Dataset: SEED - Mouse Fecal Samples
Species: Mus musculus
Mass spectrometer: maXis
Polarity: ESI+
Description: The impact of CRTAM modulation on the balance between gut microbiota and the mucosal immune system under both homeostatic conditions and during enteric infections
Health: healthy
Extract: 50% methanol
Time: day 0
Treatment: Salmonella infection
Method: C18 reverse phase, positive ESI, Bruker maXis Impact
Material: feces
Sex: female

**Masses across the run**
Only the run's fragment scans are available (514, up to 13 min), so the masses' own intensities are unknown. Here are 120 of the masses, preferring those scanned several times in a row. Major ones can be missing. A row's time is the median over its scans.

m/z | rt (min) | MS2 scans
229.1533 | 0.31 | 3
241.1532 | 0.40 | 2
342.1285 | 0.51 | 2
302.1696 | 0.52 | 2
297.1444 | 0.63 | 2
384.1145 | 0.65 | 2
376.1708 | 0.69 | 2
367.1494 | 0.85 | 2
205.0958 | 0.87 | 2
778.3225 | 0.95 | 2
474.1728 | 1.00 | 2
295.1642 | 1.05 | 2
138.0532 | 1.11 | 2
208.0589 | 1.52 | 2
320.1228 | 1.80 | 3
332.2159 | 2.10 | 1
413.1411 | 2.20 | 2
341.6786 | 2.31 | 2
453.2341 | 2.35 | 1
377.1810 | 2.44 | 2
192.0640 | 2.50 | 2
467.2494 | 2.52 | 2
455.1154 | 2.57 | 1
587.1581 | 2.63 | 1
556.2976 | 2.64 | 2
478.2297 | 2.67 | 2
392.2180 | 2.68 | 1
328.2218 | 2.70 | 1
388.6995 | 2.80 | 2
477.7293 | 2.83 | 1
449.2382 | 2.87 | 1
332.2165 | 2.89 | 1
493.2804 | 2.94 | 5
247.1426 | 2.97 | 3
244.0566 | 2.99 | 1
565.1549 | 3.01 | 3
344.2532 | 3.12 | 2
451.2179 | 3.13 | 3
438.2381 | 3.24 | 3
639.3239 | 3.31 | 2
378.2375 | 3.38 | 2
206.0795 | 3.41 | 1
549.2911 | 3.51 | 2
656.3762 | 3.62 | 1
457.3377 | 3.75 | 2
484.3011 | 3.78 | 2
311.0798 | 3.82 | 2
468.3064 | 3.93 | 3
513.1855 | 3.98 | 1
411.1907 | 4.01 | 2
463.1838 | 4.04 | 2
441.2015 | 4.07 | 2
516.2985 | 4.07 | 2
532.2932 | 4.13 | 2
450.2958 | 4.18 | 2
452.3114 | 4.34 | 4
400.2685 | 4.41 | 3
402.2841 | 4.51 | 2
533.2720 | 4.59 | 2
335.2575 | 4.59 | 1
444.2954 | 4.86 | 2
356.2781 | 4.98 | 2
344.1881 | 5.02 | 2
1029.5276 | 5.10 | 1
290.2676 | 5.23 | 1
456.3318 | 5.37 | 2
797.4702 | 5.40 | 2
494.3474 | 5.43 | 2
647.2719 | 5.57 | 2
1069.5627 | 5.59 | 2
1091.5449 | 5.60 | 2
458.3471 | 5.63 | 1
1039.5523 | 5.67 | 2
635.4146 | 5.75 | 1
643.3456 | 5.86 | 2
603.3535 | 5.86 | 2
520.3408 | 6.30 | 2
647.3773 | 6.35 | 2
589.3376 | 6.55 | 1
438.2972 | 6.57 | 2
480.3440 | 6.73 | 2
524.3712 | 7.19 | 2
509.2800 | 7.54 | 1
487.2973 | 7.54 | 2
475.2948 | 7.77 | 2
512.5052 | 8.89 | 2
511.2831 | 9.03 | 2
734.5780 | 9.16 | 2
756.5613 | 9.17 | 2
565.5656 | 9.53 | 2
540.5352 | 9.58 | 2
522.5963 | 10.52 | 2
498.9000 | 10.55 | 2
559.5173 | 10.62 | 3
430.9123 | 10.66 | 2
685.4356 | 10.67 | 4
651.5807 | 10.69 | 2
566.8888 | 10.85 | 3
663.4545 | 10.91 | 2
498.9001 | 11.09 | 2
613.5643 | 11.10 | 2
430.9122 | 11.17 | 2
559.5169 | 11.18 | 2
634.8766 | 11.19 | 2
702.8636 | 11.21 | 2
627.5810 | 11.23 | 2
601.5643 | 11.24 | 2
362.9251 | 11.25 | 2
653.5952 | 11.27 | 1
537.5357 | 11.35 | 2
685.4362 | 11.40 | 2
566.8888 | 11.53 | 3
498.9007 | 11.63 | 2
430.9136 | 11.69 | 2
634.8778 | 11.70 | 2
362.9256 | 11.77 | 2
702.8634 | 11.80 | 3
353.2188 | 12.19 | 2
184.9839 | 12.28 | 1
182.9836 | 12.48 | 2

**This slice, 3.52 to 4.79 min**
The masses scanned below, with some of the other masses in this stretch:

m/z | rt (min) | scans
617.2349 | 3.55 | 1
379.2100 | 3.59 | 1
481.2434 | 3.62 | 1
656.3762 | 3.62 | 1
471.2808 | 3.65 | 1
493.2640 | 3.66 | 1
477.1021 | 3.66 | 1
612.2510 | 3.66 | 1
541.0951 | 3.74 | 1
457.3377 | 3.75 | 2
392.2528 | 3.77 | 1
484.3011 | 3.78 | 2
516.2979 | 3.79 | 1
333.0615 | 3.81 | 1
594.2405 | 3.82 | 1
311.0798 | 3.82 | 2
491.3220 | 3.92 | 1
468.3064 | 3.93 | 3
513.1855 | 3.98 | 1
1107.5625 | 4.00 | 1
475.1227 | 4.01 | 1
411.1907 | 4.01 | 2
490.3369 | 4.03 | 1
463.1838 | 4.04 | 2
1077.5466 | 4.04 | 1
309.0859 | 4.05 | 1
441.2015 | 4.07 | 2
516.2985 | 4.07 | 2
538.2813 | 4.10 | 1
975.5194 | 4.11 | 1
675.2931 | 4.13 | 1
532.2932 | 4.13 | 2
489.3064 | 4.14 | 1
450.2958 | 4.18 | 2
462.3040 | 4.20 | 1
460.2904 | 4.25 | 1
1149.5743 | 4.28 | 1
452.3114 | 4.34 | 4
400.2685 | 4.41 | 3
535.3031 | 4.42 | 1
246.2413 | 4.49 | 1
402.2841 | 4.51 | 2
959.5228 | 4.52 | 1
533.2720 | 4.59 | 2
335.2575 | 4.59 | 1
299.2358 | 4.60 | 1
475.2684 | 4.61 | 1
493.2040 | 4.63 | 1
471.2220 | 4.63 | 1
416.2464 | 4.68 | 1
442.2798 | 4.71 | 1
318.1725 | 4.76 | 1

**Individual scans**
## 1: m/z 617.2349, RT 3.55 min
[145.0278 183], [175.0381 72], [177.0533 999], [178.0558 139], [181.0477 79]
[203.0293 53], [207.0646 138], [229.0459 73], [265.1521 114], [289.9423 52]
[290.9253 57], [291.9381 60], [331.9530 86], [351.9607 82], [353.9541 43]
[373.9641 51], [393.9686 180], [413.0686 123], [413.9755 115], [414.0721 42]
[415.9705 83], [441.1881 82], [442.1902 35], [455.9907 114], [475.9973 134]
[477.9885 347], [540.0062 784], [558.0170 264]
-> Ion C30H37N2O12+, likely [M+H]+ of C30H36N2O12; structure open. Some main peaks are unassigned, so the spectrum may be mixed.

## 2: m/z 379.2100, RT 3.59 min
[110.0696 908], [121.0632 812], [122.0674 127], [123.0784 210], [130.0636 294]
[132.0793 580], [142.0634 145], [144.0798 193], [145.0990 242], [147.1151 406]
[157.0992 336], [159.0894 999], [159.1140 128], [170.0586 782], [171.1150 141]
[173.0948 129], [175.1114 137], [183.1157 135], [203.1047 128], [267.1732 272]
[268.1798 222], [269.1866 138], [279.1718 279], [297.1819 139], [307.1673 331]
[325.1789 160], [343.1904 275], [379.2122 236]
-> Ion C21H31O6+, likely [M+H]+ of C21H30O6; structure open. This scan alone may not settle the call.
Peaks: 121.0632 C8H9O+; 123.0784 C8H11O+; 145.0990 C11H13+; 147.1151 C11H15+; 157.0992 C12H13+; 159.1140 C12H15+; 171.1150 C13H15+; 173.0948 C12H13O+; 175.1114 C12H15O+; 183.1157 C14H15+ (C7H16O6 lost); 203.1047 C13H15O2+ (C8H16O4 lost); 267.1732 C19H23O+; 269.1866 C19H25O+ (C2H6O5 lost); 279.1718 C20H23O+; 297.1819 C20H25O2+; 307.1673 C21H23O2+; 325.1789 C21H25O3+ (3 H2O lost); 343.1904 C21H27O4+ (2 H2O lost); 379.2122 C21H31O6+ (precursor)
Chance of each structure for C21H30O6 [M+H]+: CC12CCC(=O)C=C1CCC1C2C(O)CC2(C)C1CCC2(O)C(=O)C(O)O 13%; 18-hydroxycortisol, CC12CCC(=O)C=C1CCC1C2C(O)CC2(CO)C1CCC2(O)C(=O)CO 7%; CC12CCC(=O)C=C1CC(O)C1C2C(O)CC2(C)C1CCC2(O)C(=O)CO 5%; CC12CCC(=O)C=C1CCC1C2C(O)CC23COC(O)(CO)C2(O)CCC13 5%; CC12CCC(=O)C=C1CCC1C2C(O)CC2(C)C(O)(C(=O)CO)CCC12O 4%; something else 66%

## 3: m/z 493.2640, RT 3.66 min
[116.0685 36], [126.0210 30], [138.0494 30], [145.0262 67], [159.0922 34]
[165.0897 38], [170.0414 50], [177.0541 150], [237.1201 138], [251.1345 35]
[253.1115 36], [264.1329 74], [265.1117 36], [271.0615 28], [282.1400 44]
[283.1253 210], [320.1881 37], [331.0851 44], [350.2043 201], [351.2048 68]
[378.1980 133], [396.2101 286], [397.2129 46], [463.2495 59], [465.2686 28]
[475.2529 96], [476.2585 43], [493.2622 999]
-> Ion C22H38N4NaO7+, likely [M+Na]+ of C22H38N4O7; structure open. This scan alone may not settle the call.
Peaks: 116.0685 C5H10NO2+; 165.0897 C10H13O2+; 177.0541 C10H9O3+; 320.1881 C15H27N3NaO3+ (C7H11NO4 lost); 463.2495 C21H36N4NaO6+ (CH2O lost); 465.2686 C21H38N4NaO6+ (CO lost); 475.2529 C22H36N4NaO6+ (H2O lost); 493.2622 C22H38N4NaO7+ (precursor)

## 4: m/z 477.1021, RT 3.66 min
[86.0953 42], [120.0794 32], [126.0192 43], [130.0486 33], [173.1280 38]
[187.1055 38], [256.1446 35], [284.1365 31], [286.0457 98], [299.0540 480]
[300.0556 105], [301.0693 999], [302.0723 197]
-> Tentatively Diosmetin 7-glucuronide, COc1ccc(-c2cc(=O)c3c(O)cc(OC4OC(C(=O)O)C(O)C(O)C4O)cc3o2)cc1O or a related isomer (C22H20O12, [M+H]+). Likely class: Flavonoids.
Peaks: 299.0540 C16H11O6+ (C6H10O6 lost); 301.0693 C16H13O6+ (C6H8O6 lost)

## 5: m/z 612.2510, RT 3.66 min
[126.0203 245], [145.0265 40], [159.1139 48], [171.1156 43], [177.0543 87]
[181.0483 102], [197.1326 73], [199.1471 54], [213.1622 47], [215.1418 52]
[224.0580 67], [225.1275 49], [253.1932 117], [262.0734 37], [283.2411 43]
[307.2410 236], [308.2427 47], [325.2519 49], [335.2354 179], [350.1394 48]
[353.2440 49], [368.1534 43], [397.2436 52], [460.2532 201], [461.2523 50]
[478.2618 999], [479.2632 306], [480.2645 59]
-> Ion C26H46NO11S2+, likely [M+H]+ of C26H45NO11S2; structure open. Likely class: Steroids and steroid derivatives.
Peaks: 126.0203 C2H8NO3S+; 145.0265 C9H5O2+; 159.1139 C12H15+; 171.1156 C13H15+; 177.0543 C10H9O3+; 181.0483 C9H9O4+; 199.1471 C15H19+; 213.1622 C16H21+; 215.1418 C15H19O+; 224.0580 C7H14NO5S+; 253.1932 C19H25+; 461.2523 C23H41O7S+ (C3H5NO4S lost)

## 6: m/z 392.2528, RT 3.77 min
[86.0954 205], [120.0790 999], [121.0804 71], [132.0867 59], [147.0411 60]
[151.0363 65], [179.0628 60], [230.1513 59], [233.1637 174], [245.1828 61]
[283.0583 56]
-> Tentatively Phe-Leu-Ile, CCC(C)C(NC(=O)C(CC(C)C)NC(=O)C(N)Cc1ccccc1)C(=O)O or a related isomer (C21H33N3O4, [M+H]+). Likely class: Polypeptides.
Peaks: 86.0954 C5H12N+; 120.0790 C8H10N+; 230.1513 C15H20NO+ (C6H14N2O3 lost); 233.1637 C14H21N2O+ (C7H13NO3 lost); 245.1828 C12H25N2O3+ (C9H9NO lost)

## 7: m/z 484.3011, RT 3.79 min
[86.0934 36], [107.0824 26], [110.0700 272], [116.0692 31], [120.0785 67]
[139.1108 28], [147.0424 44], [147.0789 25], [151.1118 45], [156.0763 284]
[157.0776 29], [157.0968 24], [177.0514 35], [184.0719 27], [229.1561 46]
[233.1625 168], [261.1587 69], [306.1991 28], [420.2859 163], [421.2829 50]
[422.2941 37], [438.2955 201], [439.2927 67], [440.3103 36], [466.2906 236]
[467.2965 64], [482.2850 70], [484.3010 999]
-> Ion formula probably C24H42N3O7+. This scan alone may not settle the call.
Peaks: 110.0700 C5H8N3+; 116.0692 C5H10NO2+; 120.0785 C8H10N+; 139.1108 C9H15O+; 147.0424 C9H7O2+; 147.0789 C10H11O+; 151.1118 C10H15O+; 156.0763 C6H10N3O2+; 157.0968 C7H13N2O2+; 229.1561 C16H21O+; 233.1625 C14H21N2O+; 306.1991 C13H28N3O5+ (C11H14O2 lost); 420.2859 C23H38N3O4+ (CH2O2 + H2O lost); 438.2955 C23H40N3O5+ (CH2O2 lost); 440.3103 C23H42N3O5+ (CO2 lost); 466.2906 C24H40N3O6+ (H2O lost); 484.3010 C24H42N3O7+ (precursor)

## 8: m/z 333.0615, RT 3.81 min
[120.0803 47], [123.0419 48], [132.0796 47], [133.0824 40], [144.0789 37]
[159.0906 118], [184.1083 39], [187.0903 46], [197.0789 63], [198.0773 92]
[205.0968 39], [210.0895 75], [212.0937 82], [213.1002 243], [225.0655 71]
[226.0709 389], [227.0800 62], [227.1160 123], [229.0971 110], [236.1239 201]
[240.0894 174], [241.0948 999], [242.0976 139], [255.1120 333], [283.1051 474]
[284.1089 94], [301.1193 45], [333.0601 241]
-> [M+Na]+ of C12H14N4O4S, probably Sulfadimethoxine, COc1cc(NS(=O)(=O)c2ccc(N)cc2)nc(OC)n1. Likely class: Benzene and substituted derivatives. Another ion of the same compound would help confirm this.
Peaks: 120.0803 C8H10N+; 132.0796 C9H10N+; 159.0906 C10H11N2+ (C2H3N2NaO4S lost); 213.1002 C11H14N2NaO+ (CN2O3S lost); 241.0948 C12H14N2NaO2+ (N2O2S lost); 333.0601 C12H14N4NaO4S+ (precursor)

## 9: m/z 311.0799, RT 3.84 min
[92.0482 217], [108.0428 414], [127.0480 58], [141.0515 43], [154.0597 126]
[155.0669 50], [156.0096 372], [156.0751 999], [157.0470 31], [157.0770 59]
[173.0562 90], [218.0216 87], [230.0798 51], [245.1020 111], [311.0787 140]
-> Elutes with scan 8, and together they fit one molecule, C12H14N4O4S, as [M+Na]+ there and [M+H]+ here. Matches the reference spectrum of Sulfadimethoxine. Formula C12H14N4O4S, ion [M+H]+, structure COc1cc(NS(=O)(=O)c2ccc(N)cc2)nc(OC)n1. Could also be Sulfadoxine (COc1ncnc(NS(=O)(=O)c2ccc(N)cc2)c1OC).
Peaks: 92.0482 C6H6N+; 108.0428 C6H6NO+; 127.0480 C5H7N2O2+ (C7H8N2O2S lost); 154.0597 C6H8N3O2+ (C6H7NO2S lost); 156.0096 C6H6NO2S+ (C6H9N3O2 lost); 156.0751 C6H10N3O2+ (C6H5NO2S lost); 218.0216 C6H8N3O4S+ (C6H7N lost); 245.1020 C12H13N4O2+ (H2O2S lost); 311.0787 C12H15N4O4S+ (precursor)

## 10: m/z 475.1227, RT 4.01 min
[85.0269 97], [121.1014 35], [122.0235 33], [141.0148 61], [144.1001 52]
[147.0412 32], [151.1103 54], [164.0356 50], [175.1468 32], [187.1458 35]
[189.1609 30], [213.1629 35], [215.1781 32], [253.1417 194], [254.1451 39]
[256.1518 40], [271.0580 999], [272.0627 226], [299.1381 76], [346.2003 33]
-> Tentatively Apigenin 7-O-(6''-O-acetylglucoside), CC(=O)OCC1OC(Oc2cc(O)c3c(=O)cc(-c4ccc(O)cc4)oc3c2)C(O)C(O)C1O or a related isomer (C23H22O11, [M+H]+).
Peaks: 85.0269 C4H5O2+; 151.1103 C10H15O+; 271.0580 C15H11O5+

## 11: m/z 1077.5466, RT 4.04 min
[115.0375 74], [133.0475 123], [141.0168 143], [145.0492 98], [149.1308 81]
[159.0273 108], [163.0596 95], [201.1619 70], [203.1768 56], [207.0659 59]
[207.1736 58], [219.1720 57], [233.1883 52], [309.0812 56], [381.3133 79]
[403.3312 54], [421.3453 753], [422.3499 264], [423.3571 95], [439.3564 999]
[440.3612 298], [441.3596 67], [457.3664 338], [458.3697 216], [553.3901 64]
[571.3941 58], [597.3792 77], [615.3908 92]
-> Tentatively CC1(C)CC2C3=CCC4C5(C)CCC(OC6OC(C(=O)O)C(O)C(O)C6OC6OC(CO)C(O)C(O)C6O)C(C)(CO)C5CCC4(C)C3(C)CCC2(C)C(OC2OCC(O)C(OC3OCC(O)C(O)C3O)C2O)C1O or a related isomer (C52H84O23, [M+H]+).
Peaks: 115.0375 C5H7O3+; 133.0475 C5H9O4+; 141.0168 C6H5O4+; 145.0492 C6H9O4+; 149.1308 C11H17+; 159.0273 C6H7O5+; 163.0596 C6H11O5+; 201.1619 C15H21+; 203.1768 C15H23+; 207.1736 C14H23O+; 219.1720 C15H23O+; 233.1883 C16H25O+; 309.0812 C11H17O10+; 381.3133 C27H41O+; 403.3312 C30H43+; 423.3571 C30H47O+; 439.3564 C30H47O2+; 457.3664 C30H49O3+; 615.3908 C29H59O13+

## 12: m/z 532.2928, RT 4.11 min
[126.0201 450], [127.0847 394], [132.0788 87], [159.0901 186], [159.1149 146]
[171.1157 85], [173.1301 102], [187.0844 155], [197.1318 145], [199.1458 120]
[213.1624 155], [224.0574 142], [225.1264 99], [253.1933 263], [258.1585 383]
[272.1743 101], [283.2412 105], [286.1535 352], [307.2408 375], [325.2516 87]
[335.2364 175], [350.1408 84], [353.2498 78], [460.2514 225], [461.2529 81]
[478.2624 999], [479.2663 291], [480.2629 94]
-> Ion C26H46NO8S+, likely [M+H]+ of C26H45NO8S; structure open. Likely class: Steroids and steroid derivatives.
Peaks: 126.0201 C2H8NO3S+; 132.0788 C9H10N+; 159.1149 C12H15+; 171.1157 C13H15+; 173.1301 C13H17+; 197.1318 C15H17+; 199.1458 C15H19+; 213.1624 C16H21+; 224.0574 C7H14NO5S+; 253.1933 C19H25+; 460.2514 C26H38NO4S+; 478.2624 C26H40NO5S+ (3 H2O lost); 480.2629 C22H42NO8S+ (C4H4 lost)
Chance of each structure for C26H45NO8S [M+H]+: CC(CC(O)C(=O)NCCS(=O)(=O)O)C1CCC2C3C(O)CC4CC(O)CCC4(C)C3CC(O)C12C 45%; CC(CC(O)C(=O)NCCS(=O)(=O)O)C1CC(O)C2C3C(O)CC4CC(O)CCC4(C)C3CCC12C 7%; something else 48%

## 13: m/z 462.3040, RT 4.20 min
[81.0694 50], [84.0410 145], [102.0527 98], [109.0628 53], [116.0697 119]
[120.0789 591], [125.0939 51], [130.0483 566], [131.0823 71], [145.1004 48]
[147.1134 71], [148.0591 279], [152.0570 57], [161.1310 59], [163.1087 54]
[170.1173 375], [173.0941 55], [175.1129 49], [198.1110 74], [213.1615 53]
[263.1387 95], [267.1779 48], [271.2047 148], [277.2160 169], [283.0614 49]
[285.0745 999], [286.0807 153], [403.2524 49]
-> Ion C23H44NO8+, likely [M+H]+ of C23H43NO8; structure open. This scan alone may not settle the call.
Peaks: 81.0694 C6H9+; 102.0527 C4H8NO2+; 109.0628 C7H9O+; 116.0697 C5H10NO2+; 120.0789 C8H10N+; 125.0939 C8H13O+; 130.0483 C5H8NO3+; 145.1004 C11H13+; 148.0591 C5H10NO4+; 161.1310 C12H17+; 163.1087 C11H15O+; 170.1173 C9H16NO2+; 173.0941 C12H13O+; 198.1110 C10H16NO3+; 213.1615 C16H21+; 267.1779 C12H27O6+ (C11H17NO2 lost)
Chance of each structure for C23H43NO8 [M+H]+: O=C(O)CCC(NC(=O)CCCCCCCC(O)C(O)CCCCCCCCO)C(=O)O (in silico) 11%; something else 89%

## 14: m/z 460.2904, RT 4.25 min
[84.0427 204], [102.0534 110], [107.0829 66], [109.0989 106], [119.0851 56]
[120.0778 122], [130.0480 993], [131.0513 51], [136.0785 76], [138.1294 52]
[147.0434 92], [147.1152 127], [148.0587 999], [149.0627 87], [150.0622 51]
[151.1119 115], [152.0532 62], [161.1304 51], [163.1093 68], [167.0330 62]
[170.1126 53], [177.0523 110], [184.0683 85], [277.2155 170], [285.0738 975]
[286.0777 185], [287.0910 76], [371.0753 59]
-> Ion C23H42NO8+, likely [M+H]+ of C23H41NO8; structure open.
Peaks: 84.0427 C4H6NO+; 102.0534 C4H8NO2+; 107.0829 C8H11+; 109.0989 C8H13+; 119.0851 C9H11+; 130.0480 C5H8NO3+; 147.0434 C9H7O2+; 147.1152 C11H15+; 148.0587 C5H10NO4+; 151.1119 C10H15O+; 152.0532 C4H10NO5+; 161.1304 C12H17+; 163.1093 C11H15O+; 167.0330 C8H7O4+; 177.0523 C10H9O3+; 277.2155 C18H29O2+ (C5H13NO6 lost)
Chance of each structure for C23H41NO8 [M+H]+: O=C(O)CCCCCCCC(O)CCCCCCCCC(=O)NC(CCC(=O)O)C(=O)O (in silico) 13%; something else 87%

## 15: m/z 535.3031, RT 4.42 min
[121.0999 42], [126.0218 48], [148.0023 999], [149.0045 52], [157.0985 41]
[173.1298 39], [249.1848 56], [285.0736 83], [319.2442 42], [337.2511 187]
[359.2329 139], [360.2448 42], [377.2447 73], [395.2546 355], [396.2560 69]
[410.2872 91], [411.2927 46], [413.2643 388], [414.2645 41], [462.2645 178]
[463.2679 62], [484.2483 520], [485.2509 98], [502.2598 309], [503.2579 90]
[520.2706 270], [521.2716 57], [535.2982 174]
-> Ion formula probably C25H47N2O8S+. This scan alone may not settle the call.
Peaks: 121.0999 C9H13+; 126.0218 C2H8NO3S+; 157.0985 C12H13+; 359.2329 C18H35N2O3S+ (C7H12O5 lost); 414.2645 C22H40NO4S+ (C3H7NO4 lost); 535.2982 C25H47N2O8S+ (precursor)
Chance of each structure for C25H46N2O8S [M+H]+: C[N+](C)(C)CC(CC(=O)[O-])OC(=O)CCCCCCCC=CCCCCCC(=O)NCCS(=O)(=O)O (in silico) 13%; something else 87%

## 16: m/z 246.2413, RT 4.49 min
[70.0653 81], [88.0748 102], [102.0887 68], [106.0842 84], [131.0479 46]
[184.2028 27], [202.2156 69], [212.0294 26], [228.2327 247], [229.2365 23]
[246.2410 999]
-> The ion is C14H32NO2+.
Peaks: 184.2028 C12H26N+ (C2H6O2 lost); 202.2156 C12H28NO+ (C2H4O lost); 246.2410 C14H32NO2+ (precursor)

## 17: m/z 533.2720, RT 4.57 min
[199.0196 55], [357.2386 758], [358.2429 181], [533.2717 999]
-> Ion C27H42NaO9+, likely [M+Na]+ of C27H42O9; structure open.
Peaks: 199.0196 C6H8NaO6+; 533.2717 C27H42NaO9+ (precursor)
Chance of each structure for C27H42O9 [M+Na]+: 17alpha-hydroxypregnanolone glucuronide, CC(=O)C1(O)CCC2C3CCC4CC(OC5OC(C(=O)O)C(O)C(O)C5O)CCC4(C)C3CCC21C 8%; CC12CCC(O)CC1CCC1C2CCC2(C)C(C(=O)COC3OC(C(=O)O)C(O)C(O)C3O)CCC12 6%; something else 86%

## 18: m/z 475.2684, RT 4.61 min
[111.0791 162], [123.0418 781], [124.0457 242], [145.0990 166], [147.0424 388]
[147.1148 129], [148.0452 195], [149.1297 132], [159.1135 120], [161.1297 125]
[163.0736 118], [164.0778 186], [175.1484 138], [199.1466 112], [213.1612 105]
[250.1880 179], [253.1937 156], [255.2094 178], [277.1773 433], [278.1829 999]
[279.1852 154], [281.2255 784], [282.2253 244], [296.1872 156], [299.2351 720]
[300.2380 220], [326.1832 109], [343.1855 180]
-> Ion formula probably C27H39O7+.
Peaks: 111.0791 C7H11O+; 123.0418 C7H7O2+; 145.0990 C11H13+; 147.0424 C9H7O2+; 147.1148 C11H15+; 149.1297 C11H17+; 161.1297 C12H17+; 163.0736 C10H11O2+; 175.1484 C13H19+; 199.1466 C15H19+; 213.1612 C16H21+; 253.1937 C19H25+; 255.2094 C19H27+; 277.1773 C17H25O3+ (C10H14O4 lost); 281.2255 C21H29+ (C6H10O7 lost); 299.2351 C21H31O+ (C6H8O6 lost); 343.1855 C21H27O4+ (C6H12O3 lost)

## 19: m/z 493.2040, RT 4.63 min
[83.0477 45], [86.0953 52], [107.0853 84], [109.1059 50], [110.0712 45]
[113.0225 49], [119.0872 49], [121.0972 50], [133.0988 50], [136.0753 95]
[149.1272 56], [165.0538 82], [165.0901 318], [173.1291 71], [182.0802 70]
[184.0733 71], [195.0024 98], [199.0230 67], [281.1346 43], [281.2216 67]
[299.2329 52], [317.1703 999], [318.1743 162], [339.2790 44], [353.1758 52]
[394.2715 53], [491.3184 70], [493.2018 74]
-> Ion C23H34NaO10+, likely [M+Na]+ of C23H34O10; structure open. This scan alone may not settle the call.
Peaks: 107.0853 C8H11+; 113.0225 C5H5O3+; 165.0538 C9H9O3+; 165.0901 C10H13O2+; 199.0230 C8H7O6+; 317.1703 C17H26NaO4+ (C6H8O6 lost); 353.1758 C15H29O9+ (C8H5NaO lost); 493.2018 C23H34NaO10+ (precursor)

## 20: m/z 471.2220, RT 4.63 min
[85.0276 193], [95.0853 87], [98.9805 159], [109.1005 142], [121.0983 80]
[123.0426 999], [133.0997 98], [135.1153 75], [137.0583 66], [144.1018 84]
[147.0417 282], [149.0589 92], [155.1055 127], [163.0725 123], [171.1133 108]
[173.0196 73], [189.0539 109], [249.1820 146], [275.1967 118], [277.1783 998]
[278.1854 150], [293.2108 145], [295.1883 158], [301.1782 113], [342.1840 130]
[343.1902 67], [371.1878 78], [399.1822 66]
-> Appears at about the same time as scan 19, and the two masses fit one molecule, C23H34O10, as [M+Na]+ there and [M+H]+ here. That would make the ion C23H35O10+.
Peaks: 85.0276 C4H5O2+; 95.0853 C7H11+; 109.1005 C8H13+; 121.0983 C9H13+; 123.0426 C7H7O2+; 133.0997 C10H13+; 135.1153 C10H15+; 137.0583 C8H9O2+; 147.0417 C9H7O2+; 149.0589 C9H9O2+; 155.1055 C9H15O2+; 163.0725 C10H11O2+; 189.0539 C11H9O3+; 249.1820 C16H25O2+; 275.1967 C18H27O2+ (C5H8O8 lost); 277.1783 C17H25O3+ (C6H10O7 lost); 293.2108 C18H29O3+ (C5H6O7 lost); 295.1883 C17H27O4+ (C6H8O6 lost); 301.1782 C19H25O3+ (C4H10O7 lost); 371.1878 C15H31O10+ (C8H4 lost)

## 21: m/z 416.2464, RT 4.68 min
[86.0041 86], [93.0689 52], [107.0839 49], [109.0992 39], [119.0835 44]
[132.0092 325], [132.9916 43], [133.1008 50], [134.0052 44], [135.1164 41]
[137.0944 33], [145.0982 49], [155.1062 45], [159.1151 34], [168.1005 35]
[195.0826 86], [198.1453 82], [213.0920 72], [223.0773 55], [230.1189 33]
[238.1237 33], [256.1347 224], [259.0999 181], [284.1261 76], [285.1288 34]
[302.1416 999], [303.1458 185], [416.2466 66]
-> Candidate ion formulas, none certain: C21H38NO5S+ 0.50. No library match.

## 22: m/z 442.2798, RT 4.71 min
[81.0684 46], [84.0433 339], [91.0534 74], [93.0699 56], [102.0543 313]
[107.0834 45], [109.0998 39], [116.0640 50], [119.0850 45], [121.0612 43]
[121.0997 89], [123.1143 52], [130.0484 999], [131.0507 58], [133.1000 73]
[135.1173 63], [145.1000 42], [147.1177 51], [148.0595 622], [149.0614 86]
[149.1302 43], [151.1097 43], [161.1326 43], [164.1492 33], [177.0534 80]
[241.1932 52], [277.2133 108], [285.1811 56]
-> Ion C23H40NO7+, likely [M+H]+ of C23H39NO7; structure open. Likely class: Carboxylic acids and derivatives.
Peaks: 81.0684 C6H9+; 84.0433 C4H6NO+; 91.0534 C7H7+; 93.0699 C7H9+; 102.0543 C4H8NO2+; 107.0834 C8H11+; 119.0850 C9H11+; 121.0997 C9H13+; 123.1143 C9H15+; 130.0484 C5H8NO3+; 133.1000 C10H13+; 135.1173 C10H15+; 145.1000 C11H13+; 148.0595 C5H10NO4+; 149.1302 C11H17+; 151.1097 C10H15O+; 161.1326 C12H17+; 177.0534 C10H9O3+; 241.1932 C18H25+; 277.2133 C18H29O2+ (C5H11NO5 lost)

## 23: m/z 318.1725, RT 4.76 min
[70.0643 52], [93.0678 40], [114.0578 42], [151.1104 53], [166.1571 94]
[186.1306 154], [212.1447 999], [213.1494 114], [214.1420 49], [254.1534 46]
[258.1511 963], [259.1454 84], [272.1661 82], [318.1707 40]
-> Ion C15H28NO4S+, likely [M+H]+ of C15H27NO4S; structure open. Likely class: Carboxylic acids and derivatives.
Peaks: 70.0643 C4H8N+; 151.1104 C10H15O+ (C5H13NO3S lost); 166.1571 C11H20N+ (C4H8O4S lost); 186.1306 C10H20NS+ (C5H8O4 lost); 212.1447 C12H22NS+ (C3H6O4 lost); 214.1420 C11H20NO3+ (C4H8OS lost); 254.1534 C14H24NOS+ (CH2O2 + H2O lost); 258.1511 C13H24NO2S+ (C2H4O2 lost); 272.1661 C14H26NO2S+ (CH2O2 lost); 318.1707 C15H28NO4S+ (precursor)

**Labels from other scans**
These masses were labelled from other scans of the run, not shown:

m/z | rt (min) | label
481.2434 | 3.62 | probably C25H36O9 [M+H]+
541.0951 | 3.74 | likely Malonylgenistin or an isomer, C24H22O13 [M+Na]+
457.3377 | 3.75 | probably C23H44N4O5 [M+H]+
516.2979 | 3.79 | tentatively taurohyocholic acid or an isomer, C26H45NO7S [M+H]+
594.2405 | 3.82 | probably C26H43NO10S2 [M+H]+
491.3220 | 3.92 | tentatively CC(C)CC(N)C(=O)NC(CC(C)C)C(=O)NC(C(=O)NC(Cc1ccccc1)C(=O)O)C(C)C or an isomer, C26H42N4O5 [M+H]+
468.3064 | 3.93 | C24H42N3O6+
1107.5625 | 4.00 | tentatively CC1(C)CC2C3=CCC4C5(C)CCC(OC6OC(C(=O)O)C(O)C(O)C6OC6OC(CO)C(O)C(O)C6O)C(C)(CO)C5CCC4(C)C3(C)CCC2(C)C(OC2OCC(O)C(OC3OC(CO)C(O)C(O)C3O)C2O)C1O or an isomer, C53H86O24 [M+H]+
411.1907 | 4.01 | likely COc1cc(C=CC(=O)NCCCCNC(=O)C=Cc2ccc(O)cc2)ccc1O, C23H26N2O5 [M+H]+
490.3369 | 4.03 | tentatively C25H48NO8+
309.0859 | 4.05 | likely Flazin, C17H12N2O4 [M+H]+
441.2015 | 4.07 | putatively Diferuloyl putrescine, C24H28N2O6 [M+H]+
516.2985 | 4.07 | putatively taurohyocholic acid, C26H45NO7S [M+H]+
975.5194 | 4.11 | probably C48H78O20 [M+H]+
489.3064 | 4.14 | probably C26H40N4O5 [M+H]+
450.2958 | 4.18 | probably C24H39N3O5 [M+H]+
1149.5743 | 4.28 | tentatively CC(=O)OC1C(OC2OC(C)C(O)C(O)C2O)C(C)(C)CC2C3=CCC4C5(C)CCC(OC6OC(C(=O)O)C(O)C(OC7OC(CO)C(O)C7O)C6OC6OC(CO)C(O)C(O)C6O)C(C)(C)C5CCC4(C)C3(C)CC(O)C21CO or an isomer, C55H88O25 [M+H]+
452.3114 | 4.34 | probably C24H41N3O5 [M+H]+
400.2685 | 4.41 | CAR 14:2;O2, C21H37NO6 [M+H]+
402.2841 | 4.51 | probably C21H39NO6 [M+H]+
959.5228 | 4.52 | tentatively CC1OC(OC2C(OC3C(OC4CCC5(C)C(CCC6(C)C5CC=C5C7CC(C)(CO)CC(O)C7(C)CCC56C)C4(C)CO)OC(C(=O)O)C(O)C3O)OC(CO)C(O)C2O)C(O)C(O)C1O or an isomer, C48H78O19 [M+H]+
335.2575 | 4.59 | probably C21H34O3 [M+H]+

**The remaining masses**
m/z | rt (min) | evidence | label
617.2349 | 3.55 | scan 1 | probably C30H36N2O12 [M+H]+ (the spectrum may be mixed)
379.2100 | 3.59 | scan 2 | probably C21H30O6 [M+H]+
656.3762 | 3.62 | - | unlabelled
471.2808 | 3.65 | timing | probably [M+H]+ of the molecule that gives 493.2640 (C22H38N4O7)
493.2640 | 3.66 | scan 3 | probably C22H38N4O7 [M+Na]+
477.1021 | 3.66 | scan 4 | tentatively Diosmetin 7-glucuronide or an isomer, C22H20O12 [M+H]+
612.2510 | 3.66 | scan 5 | probably C26H45NO11S2 [M+H]+
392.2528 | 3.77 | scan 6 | tentatively Phe-Leu-Ile or an isomer, C21H33N3O4 [M+H]+
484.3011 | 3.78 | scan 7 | tentatively C24H42N3O7+
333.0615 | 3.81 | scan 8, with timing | probably [M+Na]+ of the molecule that gives 311.0798 (putatively Sulfadimethoxine or an isomer), often an added standard
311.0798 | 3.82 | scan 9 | putatively Sulfadimethoxine or an isomer, C12H14N4O4S [M+H]+, often an added standard
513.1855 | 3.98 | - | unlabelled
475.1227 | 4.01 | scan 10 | tentatively Apigenin 7-O-(6''-O-acetylglucoside) or an isomer, C23H22O11 [M+H]+
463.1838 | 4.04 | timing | probably [M+Na]+ of the molecule that gives 441.2015 (putatively Diferuloyl putrescine)
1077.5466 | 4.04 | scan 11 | tentatively CC1(C)CC2C3=CCC4C5(C)CCC(OC6OC(C(=O)O)C(O)C(O)C6OC6OC(CO)C(O)C(O)C6O)C(C)(CO)C5CCC4(C)C3(C)CCC2(C)C(OC2OCC(O)C(OC3OCC(O)C(O)C3O)C2O)C1O or an isomer, C52H84O23 [M+H]+
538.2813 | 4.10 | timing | probably [M+Na]+ of the molecule that gives 516.2985 (putatively taurohyocholic acid)
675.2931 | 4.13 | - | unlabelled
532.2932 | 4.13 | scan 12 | probably C26H45NO8S [M+H]+
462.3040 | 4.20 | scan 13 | probably C23H43NO8 [M+H]+
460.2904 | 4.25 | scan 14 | probably C23H41NO8 [M+H]+
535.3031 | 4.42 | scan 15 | tentatively C25H47N2O8S+
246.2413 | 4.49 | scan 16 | C14H32NO2+
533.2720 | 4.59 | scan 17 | probably C27H42O9 [M+Na]+
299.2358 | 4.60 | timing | probably [M+H-2H2O]+ of the molecule that gives 335.2575 (C21H34O3)
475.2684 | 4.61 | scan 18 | tentatively C27H39O7+
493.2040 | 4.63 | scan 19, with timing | probably [M+Na]+ of the molecule that gives 471.2220 (C23H34O10)
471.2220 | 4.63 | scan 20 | probably C23H34O10 [M+H]+
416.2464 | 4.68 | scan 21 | unlabelled
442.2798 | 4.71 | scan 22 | probably C23H39NO7 [M+H]+
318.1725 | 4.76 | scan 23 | probably C15H27NO4S [M+H]+

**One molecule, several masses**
- At 3.66 min, 2 masses probably come from one molecule, C22H38N4O7: 493.2640 [M+Na]+ and 471.2808 [M+H]+.
- At 3.82 min, 2 masses probably come from one molecule, putatively Sulfadimethoxine or an isomer (C12H14N4O4S), often an added standard: 311.0798 [M+H]+ and 333.0615 [M+Na]+.
- At 4.07 min, 2 masses probably come from one molecule, putatively Diferuloyl putrescine (C24H28N2O6): 441.2015 [M+H]+ and 463.1838 [M+Na]+.
- At 4.07 min, 2 masses probably come from one molecule, putatively taurohyocholic acid (C26H45NO7S): 516.2985 [M+H]+ and 538.2813 [M+Na]+.
- At 4.59 min, 2 masses probably come from one molecule, C21H34O3: 335.2575 [M+H]+ and 299.2358 [M+H-2H2O]+.
- At 4.63 min, 2 masses probably come from one molecule, C23H34O10: 471.2220 [M+H]+ and 493.2040 [M+Na]+.